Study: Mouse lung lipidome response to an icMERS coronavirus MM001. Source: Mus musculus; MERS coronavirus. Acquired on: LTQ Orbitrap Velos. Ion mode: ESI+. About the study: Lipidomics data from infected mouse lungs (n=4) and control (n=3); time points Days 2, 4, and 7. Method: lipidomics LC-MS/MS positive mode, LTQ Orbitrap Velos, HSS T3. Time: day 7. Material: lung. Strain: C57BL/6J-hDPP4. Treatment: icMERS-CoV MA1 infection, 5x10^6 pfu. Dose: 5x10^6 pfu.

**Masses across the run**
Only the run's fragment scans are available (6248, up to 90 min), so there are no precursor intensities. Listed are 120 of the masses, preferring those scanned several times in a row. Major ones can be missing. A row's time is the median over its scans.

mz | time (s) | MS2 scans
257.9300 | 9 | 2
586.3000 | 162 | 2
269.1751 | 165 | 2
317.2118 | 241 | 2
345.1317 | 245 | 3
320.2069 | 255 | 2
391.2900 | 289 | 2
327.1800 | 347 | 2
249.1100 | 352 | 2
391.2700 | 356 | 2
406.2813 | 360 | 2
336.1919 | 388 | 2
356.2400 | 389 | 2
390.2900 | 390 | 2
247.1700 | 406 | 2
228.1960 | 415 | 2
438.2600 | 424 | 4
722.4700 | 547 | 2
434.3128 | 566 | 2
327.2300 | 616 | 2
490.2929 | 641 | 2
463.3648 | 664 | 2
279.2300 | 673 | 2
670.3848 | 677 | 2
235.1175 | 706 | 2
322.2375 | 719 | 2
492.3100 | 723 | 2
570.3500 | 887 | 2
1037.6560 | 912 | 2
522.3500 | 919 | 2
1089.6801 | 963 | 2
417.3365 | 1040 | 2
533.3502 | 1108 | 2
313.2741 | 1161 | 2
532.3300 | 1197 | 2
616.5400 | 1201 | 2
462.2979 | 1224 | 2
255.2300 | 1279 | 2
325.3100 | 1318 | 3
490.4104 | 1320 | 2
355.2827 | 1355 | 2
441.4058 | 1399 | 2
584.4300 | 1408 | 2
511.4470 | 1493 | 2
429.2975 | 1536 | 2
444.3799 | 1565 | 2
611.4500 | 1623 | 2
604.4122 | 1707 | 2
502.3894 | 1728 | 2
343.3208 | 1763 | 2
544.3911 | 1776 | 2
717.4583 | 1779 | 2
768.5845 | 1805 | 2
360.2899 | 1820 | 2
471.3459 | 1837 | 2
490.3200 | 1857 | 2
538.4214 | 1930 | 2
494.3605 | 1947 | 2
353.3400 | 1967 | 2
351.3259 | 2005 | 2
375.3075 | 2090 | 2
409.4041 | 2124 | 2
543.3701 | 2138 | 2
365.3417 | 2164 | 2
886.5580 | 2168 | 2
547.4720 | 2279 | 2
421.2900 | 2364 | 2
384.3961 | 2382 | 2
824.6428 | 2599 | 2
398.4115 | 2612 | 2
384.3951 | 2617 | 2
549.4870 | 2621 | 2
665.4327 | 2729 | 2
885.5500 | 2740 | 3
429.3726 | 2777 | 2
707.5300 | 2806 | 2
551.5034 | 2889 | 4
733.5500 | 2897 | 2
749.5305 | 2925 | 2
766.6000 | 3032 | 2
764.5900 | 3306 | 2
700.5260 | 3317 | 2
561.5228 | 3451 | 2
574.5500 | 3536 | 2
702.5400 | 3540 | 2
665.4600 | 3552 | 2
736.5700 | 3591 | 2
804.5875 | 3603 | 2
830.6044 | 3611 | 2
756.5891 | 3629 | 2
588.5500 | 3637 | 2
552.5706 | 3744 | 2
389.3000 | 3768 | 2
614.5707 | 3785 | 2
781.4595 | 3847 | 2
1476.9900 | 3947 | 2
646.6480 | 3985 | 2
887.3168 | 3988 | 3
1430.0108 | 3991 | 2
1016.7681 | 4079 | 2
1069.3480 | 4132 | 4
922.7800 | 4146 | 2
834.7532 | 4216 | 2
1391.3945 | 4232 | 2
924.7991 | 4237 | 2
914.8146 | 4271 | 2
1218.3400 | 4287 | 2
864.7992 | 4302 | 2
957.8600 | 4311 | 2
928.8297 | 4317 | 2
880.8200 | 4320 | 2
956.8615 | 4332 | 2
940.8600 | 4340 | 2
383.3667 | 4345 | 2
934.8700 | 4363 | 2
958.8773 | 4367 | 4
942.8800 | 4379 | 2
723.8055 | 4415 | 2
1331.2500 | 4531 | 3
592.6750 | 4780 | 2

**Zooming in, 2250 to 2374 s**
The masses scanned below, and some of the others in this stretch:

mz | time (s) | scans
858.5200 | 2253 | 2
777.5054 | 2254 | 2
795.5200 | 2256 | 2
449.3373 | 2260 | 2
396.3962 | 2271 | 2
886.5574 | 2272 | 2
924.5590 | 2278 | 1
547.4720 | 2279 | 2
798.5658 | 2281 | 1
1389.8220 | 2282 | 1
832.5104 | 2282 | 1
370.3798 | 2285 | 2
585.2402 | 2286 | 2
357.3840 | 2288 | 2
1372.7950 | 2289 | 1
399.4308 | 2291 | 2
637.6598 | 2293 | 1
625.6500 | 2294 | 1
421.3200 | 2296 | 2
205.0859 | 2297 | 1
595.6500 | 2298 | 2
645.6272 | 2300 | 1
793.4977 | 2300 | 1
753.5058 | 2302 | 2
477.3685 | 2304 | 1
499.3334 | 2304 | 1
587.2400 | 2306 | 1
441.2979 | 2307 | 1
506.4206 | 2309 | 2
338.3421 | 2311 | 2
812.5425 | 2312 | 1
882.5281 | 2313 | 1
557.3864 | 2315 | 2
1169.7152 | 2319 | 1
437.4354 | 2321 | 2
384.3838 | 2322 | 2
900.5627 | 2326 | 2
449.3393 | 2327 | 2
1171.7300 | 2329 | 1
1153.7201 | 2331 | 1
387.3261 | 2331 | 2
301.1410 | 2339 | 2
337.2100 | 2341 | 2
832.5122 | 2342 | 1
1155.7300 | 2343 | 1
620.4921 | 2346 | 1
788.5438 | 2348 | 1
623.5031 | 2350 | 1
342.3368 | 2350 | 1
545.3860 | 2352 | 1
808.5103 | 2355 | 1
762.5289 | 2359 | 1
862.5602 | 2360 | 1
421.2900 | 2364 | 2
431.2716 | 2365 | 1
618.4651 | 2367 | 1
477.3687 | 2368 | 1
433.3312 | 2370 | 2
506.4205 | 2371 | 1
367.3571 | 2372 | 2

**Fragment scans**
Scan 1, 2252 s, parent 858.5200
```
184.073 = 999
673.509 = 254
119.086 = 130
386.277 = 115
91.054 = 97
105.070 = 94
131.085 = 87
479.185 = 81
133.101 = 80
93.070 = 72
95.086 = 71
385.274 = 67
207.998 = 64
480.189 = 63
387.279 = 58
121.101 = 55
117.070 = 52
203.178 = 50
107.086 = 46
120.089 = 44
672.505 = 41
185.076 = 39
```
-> Fragments with one fitting formula: 133.101 C10H13+, 131.085 C10H11+, 121.101 C9H13+, 119.086 C9H11+, 117.070 C9H9+, 105.070 C8H9+, 95.086 C7H11+, 93.070 C7H9+, 91.054 C7H7+. No confident formula. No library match.

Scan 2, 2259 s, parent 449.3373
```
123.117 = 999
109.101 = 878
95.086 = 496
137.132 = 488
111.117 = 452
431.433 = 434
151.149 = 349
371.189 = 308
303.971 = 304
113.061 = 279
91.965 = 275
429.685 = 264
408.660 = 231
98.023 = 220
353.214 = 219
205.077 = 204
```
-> Fragments with one fitting formula: 151.149 C11H19+, 137.132 C10H17+, 123.117 C9H15+, 111.117 C8H15+, 109.101 C8H13+, 95.086 C7H11+. Ranked ion formulas (unconfirmed): C26H45N2O4+, score 0.49. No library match.

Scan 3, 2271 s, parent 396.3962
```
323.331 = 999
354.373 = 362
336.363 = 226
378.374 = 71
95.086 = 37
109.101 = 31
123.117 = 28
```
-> Ranked ion formulas (unconfirmed): C24H50N3O+, score 0.17. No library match.

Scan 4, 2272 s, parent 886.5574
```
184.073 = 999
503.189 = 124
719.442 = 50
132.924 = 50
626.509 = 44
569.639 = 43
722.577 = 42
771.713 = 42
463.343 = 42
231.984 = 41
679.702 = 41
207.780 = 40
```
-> Tentatively the lipid PC 42:10;O2 (C50H80NO10P, [M+H]+).
Peak formulas, by exact mass: 463.343 = C28H47O5+; 231.984 = C3H7NO9P+; 184.073 = C5H15NO4P+

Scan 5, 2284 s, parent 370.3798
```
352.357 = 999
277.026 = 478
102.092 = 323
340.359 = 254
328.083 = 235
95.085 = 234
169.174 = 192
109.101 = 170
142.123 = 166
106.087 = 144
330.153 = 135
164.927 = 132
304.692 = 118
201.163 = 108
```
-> Fragments with one fitting formula: 109.101 C8H13+, 106.087 C4H12NO2+, 95.085 C7H11+. No confident formula. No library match.

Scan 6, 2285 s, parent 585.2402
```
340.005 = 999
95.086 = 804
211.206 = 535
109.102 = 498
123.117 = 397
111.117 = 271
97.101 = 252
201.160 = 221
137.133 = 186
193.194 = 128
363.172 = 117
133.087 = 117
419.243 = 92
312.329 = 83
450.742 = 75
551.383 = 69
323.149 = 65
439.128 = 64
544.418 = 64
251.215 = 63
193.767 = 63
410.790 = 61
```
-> Fragments with one fitting formula: 137.133 C10H17+, 123.117 C9H15+, 111.117 C8H15+, 109.102 C8H13+, 97.101 C7H13+, 95.086 C7H11+. No confident formula. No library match.

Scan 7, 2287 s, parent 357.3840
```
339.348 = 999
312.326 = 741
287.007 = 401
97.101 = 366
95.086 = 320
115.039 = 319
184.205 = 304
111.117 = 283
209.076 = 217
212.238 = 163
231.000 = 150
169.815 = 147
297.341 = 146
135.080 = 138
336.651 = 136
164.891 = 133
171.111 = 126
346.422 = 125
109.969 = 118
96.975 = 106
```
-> Losses from the precursor: C2H7N to 312.326. Fragments with one fitting formula: 115.039 C5H7O3+, 111.117 C8H15+, 97.101 C7H13+, 95.086 C7H11+. No confident formula. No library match.

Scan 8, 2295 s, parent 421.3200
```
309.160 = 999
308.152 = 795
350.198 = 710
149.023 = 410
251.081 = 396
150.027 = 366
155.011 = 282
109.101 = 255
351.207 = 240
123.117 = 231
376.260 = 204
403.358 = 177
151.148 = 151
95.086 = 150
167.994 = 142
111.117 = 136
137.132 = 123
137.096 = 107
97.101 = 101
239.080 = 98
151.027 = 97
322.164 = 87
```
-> Fragments with one fitting formula: 151.148 C11H19+, 123.117 C9H15+, 111.117 C8H15+, 109.101 C8H13+, 97.101 C7H13+, 95.086 C7H11+. No confident formula. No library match.

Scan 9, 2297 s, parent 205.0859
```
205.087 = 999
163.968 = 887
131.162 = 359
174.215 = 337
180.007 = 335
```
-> Ion formula probably C12H13O3+.

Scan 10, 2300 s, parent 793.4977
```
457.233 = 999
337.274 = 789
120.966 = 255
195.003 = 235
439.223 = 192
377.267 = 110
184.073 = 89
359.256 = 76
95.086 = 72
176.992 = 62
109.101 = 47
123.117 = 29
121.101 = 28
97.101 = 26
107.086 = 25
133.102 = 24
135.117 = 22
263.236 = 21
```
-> Ion C42H75NaO10P+, likely [M+Na]+ of C42H75O10P; structure open. Likely class: Glycerophospholipids.
Peak formulas, by exact mass: 195.003 = C3H9NaO6P+; 176.992 = C3H7NaO5P+; 109.101 = C8H13+; 95.086 = C7H11+

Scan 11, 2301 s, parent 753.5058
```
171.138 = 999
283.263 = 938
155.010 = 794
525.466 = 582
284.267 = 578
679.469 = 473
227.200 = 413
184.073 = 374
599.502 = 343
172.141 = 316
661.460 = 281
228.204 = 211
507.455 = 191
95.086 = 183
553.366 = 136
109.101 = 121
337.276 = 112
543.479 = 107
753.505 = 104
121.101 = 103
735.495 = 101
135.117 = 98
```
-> Losses from the precursor: H2O to 735.495. Fragments with one fitting formula: 135.117 C10H15+, 121.101 C9H13+, 109.101 C8H13+, 95.086 C7H11+. No confident formula. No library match.

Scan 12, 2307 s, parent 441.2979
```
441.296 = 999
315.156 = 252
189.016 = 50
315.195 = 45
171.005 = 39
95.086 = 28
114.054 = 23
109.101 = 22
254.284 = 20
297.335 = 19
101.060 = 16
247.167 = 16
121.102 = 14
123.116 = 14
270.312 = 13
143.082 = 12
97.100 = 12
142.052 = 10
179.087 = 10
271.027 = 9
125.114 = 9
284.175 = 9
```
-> Ion C26H42NaO4+, likely [M+Na]+ of C26H42O4; structure open. Likely class: Benzene and substituted derivatives.
Peak formulas, by exact mass: 441.296 = C26H42NaO4+ (precursor); 315.156 = C17H24NaO4+; 247.167 = C14H24NaO2+; 189.016 = C8H6NaO4+; 121.102 = C9H13+; 109.101 = C8H13+; 101.060 = C5H9O2+; 97.100 = C7H13+; 95.086 = C7H11+

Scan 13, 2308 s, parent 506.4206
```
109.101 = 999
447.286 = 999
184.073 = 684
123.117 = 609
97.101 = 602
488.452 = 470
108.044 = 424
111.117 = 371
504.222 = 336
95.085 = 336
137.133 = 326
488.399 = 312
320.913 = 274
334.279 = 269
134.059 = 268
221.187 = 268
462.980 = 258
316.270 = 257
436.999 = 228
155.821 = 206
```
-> Fragments with one fitting formula: 137.133 C10H17+, 123.117 C9H15+, 111.117 C8H15+, 109.101 C8H13+, 97.101 C7H13+, 95.085 C7H11+. No confident formula. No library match.

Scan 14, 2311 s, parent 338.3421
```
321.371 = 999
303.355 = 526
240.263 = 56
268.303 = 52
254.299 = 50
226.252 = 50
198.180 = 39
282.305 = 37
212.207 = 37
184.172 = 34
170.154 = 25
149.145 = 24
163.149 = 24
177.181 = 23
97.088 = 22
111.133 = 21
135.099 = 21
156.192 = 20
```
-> Composition C22H44NO+; not identified further. A better scan would help confirm this. Much of the strong signal is not assigned to this ion.

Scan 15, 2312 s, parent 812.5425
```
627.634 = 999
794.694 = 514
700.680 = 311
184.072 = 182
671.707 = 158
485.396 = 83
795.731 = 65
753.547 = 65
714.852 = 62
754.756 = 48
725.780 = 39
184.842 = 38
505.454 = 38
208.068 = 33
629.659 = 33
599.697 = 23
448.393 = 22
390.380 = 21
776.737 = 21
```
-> Ion formula probably C44H79NO10P+. Much of the strong signal is not assigned to this ion.

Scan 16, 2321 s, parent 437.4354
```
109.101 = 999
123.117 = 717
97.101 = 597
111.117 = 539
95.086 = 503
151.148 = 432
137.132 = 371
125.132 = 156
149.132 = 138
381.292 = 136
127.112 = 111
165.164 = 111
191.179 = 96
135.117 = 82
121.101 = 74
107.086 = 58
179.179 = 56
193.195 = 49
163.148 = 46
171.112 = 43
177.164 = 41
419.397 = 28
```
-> Ion C29H57O2+, likely [M+H]+ of C29H56O2; structure open.
Peak formulas, by exact mass: 193.195 = C14H25+; 191.179 = C14H23+; 179.179 = C13H23+; 177.164 = C13H21+; 165.164 = C12H21+; 163.148 = C12H19+; 151.148 = C11H19+; 149.132 = C11H17+; 137.132 = C10H17+; 135.117 = C10H15+; 127.112 = C8H15O+; 125.132 = C9H17+; 123.117 = C9H15+; 121.101 = C9H13+; 111.117 = C8H15+; 109.101 = C8H13+; 107.086 = C8H11+; 97.101 = C7H13+; 95.086 = C7H11+

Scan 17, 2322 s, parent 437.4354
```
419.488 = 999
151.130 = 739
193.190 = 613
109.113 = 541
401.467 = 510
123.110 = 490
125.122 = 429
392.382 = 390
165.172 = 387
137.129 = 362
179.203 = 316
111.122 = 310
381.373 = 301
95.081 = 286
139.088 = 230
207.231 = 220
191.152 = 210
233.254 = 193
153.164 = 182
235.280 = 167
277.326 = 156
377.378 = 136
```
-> Composition C29H57O2+; not identified further. A better scan would help confirm this. Much of the strong signal is not assigned to this ion.

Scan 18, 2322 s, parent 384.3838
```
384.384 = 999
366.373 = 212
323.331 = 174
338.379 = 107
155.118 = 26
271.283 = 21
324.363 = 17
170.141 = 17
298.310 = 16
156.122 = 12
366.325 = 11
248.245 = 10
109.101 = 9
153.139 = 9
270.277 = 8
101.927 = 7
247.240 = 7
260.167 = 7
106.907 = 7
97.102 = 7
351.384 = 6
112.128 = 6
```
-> Ion C24H50NO2+, likely [M+H]+ of C24H49NO2; structure open.
Peak formulas, by exact mass: 384.384 = C24H50NO2+ (precursor); 366.373 = C24H48NO+ (loss of H2O); 338.379 = C23H48N+ (loss of CH2O2); 324.363 = C22H46N+ (loss of C2H4O2); 323.331 = C22H43O+ (loss of C2H7NO); 298.310 = C19H40NO+ (loss of C5H10O); 109.101 = C8H13+
Chance of each structure for C24H49NO2 [M+H]+: 0.29 NAE 22:0, CCCCCCCCCCCCCCCCCCCCCC(=O)NCCO; 0.71 none of these

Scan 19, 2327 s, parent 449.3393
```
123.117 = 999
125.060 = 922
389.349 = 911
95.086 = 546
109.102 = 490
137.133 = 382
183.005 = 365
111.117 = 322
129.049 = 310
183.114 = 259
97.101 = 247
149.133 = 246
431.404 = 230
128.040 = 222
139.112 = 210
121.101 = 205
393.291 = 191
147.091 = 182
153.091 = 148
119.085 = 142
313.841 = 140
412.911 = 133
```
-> Fragments with one fitting formula: 149.133 C11H17+, 137.133 C10H17+, 123.117 C9H15+, 121.101 C9H13+, 119.085 C9H11+, 111.117 C8H15+, 109.102 C8H13+, 97.101 C7H13+, 95.086 C7H11+. No confident formula. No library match.

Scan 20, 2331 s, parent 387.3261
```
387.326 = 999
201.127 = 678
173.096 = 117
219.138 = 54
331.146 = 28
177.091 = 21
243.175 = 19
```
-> Ion formula probably C26H43O2+.
Peak formulas, by exact mass: 387.326 = C26H43O2+ (precursor); 219.138 = C14H19O2+; 201.127 = C14H17O+; 173.096 = C12H13O+

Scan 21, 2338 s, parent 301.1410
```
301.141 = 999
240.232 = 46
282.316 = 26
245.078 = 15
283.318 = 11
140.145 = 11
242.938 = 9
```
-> Losses from the precursor: C4H8 to 245.078. Fragments with one fitting formula: 140.145 C9H18N+. No confident formula. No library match.

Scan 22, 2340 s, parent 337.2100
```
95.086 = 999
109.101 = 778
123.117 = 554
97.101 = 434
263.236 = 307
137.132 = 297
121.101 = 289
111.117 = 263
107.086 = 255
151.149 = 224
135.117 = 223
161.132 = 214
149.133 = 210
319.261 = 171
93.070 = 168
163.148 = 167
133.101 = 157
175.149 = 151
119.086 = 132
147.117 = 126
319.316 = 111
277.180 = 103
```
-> Fragments with one fitting formula: 163.148 C12H19+, 161.132 C12H17+, 151.149 C11H19+, 149.133 C11H17+, 147.117 C11H15+, 137.132 C10H17+, 135.117 C10H15+, 133.101 C10H13+, 123.117 C9H15+, 121.101 C9H13+, 119.086 C9H11+, 111.117 C8H15+, 109.101 C8H13+, 107.086 C8H11+, 97.101 C7H13+, 95.086 C7H11+, 93.070 C7H9+. Ranked ion formulas (unconfirmed): C18H29N2O4+, score 0.11. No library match.

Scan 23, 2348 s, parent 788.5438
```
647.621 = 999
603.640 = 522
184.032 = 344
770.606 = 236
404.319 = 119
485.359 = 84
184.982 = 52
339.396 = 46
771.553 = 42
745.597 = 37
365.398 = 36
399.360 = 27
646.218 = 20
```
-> Ion formula probably C42H79NO10P+. Much of the strong signal is not assigned to this ion.

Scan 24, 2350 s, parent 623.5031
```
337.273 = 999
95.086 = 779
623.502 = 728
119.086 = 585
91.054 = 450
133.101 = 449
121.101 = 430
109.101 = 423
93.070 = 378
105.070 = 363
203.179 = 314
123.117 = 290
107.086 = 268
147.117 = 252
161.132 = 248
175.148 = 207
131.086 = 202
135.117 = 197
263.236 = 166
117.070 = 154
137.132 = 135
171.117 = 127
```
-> Ion C41H67O4+, likely [M+H-H2O]+ of C41H68O5; structure open. Likely class: Glycerolipids.
Peak formulas, by exact mass: 623.502 = C41H67O4+ (precursor); 337.273 = C21H37O3+; 263.236 = C18H31O+; 203.179 = C15H23+; 175.148 = C13H19+; 171.117 = C13H15+; 161.132 = C12H17+; 147.117 = C11H15+; 137.132 = C10H17+; 135.117 = C10H15+; 133.101 = C10H13+; 131.086 = C10H11+; 123.117 = C9H15+; 121.101 = C9H13+; 119.086 = C9H11+; 117.070 = C9H9+; 109.101 = C8H13+; 107.086 = C8H11+; 105.070 = C8H9+; 95.086 = C7H11+; 93.070 = C7H9+; 91.054 = C7H7+

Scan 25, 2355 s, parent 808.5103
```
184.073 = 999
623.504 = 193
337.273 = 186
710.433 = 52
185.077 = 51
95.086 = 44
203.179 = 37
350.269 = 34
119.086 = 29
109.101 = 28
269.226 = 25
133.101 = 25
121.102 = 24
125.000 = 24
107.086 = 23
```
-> Ion C44H75NO10P+, likely [M+H]+ of C44H74NO10P; structure open. Likely class: Glycerophospholipids.
Peak formulas, by exact mass: 337.273 = C21H37O3+; 184.073 = C5H15NO4P+; 95.086 = C7H11+

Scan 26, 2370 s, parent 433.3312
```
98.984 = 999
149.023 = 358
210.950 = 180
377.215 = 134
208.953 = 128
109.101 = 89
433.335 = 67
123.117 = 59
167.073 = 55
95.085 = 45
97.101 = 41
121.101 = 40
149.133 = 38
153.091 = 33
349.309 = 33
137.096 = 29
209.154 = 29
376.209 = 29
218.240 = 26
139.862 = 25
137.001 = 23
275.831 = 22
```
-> Fragments with one fitting formula: 123.117 C9H15+, 109.101 C8H13+. No confident formula. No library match.

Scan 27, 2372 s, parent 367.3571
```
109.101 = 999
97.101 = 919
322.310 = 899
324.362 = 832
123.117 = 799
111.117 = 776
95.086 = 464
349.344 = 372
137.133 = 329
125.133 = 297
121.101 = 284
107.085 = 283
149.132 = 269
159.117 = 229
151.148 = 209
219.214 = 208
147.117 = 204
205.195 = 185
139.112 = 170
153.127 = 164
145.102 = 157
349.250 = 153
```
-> Ion C24H47O2+, likely [M+H]+ of C24H46O2; structure open.
Peak formulas, by exact mass: 349.344 = C24H45O+ (loss of H2O); 153.127 = C10H17O+; 151.148 = C11H19+; 149.132 = C11H17+; 147.117 = C11H15+; 139.112 = C9H15O+; 137.133 = C10H17+; 125.133 = C9H17+; 123.117 = C9H15+; 121.101 = C9H13+; 111.117 = C8H15+; 109.101 = C8H13+; 107.085 = C8H11+; 97.101 = C7H13+; 95.086 = C7H11+

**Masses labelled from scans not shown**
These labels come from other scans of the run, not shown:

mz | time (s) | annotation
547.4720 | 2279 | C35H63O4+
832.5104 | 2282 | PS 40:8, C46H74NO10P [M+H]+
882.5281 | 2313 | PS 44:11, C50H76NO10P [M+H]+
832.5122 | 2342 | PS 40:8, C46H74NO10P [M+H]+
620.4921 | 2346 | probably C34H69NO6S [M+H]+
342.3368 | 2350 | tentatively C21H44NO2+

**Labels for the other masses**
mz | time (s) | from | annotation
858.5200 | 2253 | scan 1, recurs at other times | unlabelled (perhaps background, or a peak's tail)
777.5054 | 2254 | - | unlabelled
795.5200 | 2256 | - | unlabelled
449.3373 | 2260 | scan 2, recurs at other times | unlabelled (perhaps background, or a peak's tail)
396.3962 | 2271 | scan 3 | unlabelled
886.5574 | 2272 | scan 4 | tentatively PC 42:10;O2, C50H80NO10P [M+H]+
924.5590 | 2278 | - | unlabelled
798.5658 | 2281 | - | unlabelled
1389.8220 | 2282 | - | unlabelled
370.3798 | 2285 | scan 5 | unlabelled
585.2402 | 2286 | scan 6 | unlabelled
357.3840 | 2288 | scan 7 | unlabelled
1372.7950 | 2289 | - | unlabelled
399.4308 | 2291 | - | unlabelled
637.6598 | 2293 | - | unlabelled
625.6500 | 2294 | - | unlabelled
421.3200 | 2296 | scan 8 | unlabelled
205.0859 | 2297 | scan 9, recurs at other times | tentatively C12H13O3+ (perhaps background, or a peak's tail)
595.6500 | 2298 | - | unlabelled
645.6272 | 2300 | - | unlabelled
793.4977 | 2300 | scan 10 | probably C42H75O10P [M+Na]+
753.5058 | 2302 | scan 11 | unlabelled
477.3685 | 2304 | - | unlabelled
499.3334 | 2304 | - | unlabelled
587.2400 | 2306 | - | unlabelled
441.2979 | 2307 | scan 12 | probably C26H42O4 [M+Na]+
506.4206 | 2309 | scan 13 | unlabelled
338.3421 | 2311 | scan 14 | probably C22H44NO+ (the spectrum may be mixed)
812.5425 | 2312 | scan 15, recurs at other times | tentatively C44H79NO10P+ (the spectrum may be mixed) (perhaps background, or a peak's tail)
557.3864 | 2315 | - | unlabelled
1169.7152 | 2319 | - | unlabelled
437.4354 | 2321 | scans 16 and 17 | probably C29H56O2 [M+H]+
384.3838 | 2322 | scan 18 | probably C24H49NO2 [M+H]+
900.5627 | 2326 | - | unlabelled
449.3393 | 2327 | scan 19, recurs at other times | unlabelled (perhaps background, or a peak's tail)
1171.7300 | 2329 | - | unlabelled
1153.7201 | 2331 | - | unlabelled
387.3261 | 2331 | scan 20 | tentatively C26H43O2+
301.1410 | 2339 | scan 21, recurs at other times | unlabelled (perhaps background, or a peak's tail)
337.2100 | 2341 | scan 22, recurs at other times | unlabelled (perhaps background, or a peak's tail)
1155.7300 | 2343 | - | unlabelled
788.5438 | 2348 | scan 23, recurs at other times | tentatively C42H79NO10P+ (the spectrum may be mixed) (perhaps background, or a peak's tail)
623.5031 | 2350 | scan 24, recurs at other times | probably C41H68O5 [M+H-H2O]+ (perhaps background, or a peak's tail)
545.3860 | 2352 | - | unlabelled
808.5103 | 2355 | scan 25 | probably C44H74NO10P [M+H]+
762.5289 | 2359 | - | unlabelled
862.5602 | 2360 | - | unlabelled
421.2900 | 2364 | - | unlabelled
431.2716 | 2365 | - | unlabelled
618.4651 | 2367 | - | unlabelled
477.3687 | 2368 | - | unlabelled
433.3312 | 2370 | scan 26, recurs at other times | unlabelled (perhaps background, or a peak's tail)
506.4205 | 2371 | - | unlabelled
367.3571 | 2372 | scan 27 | probably C24H46O2 [M+H]+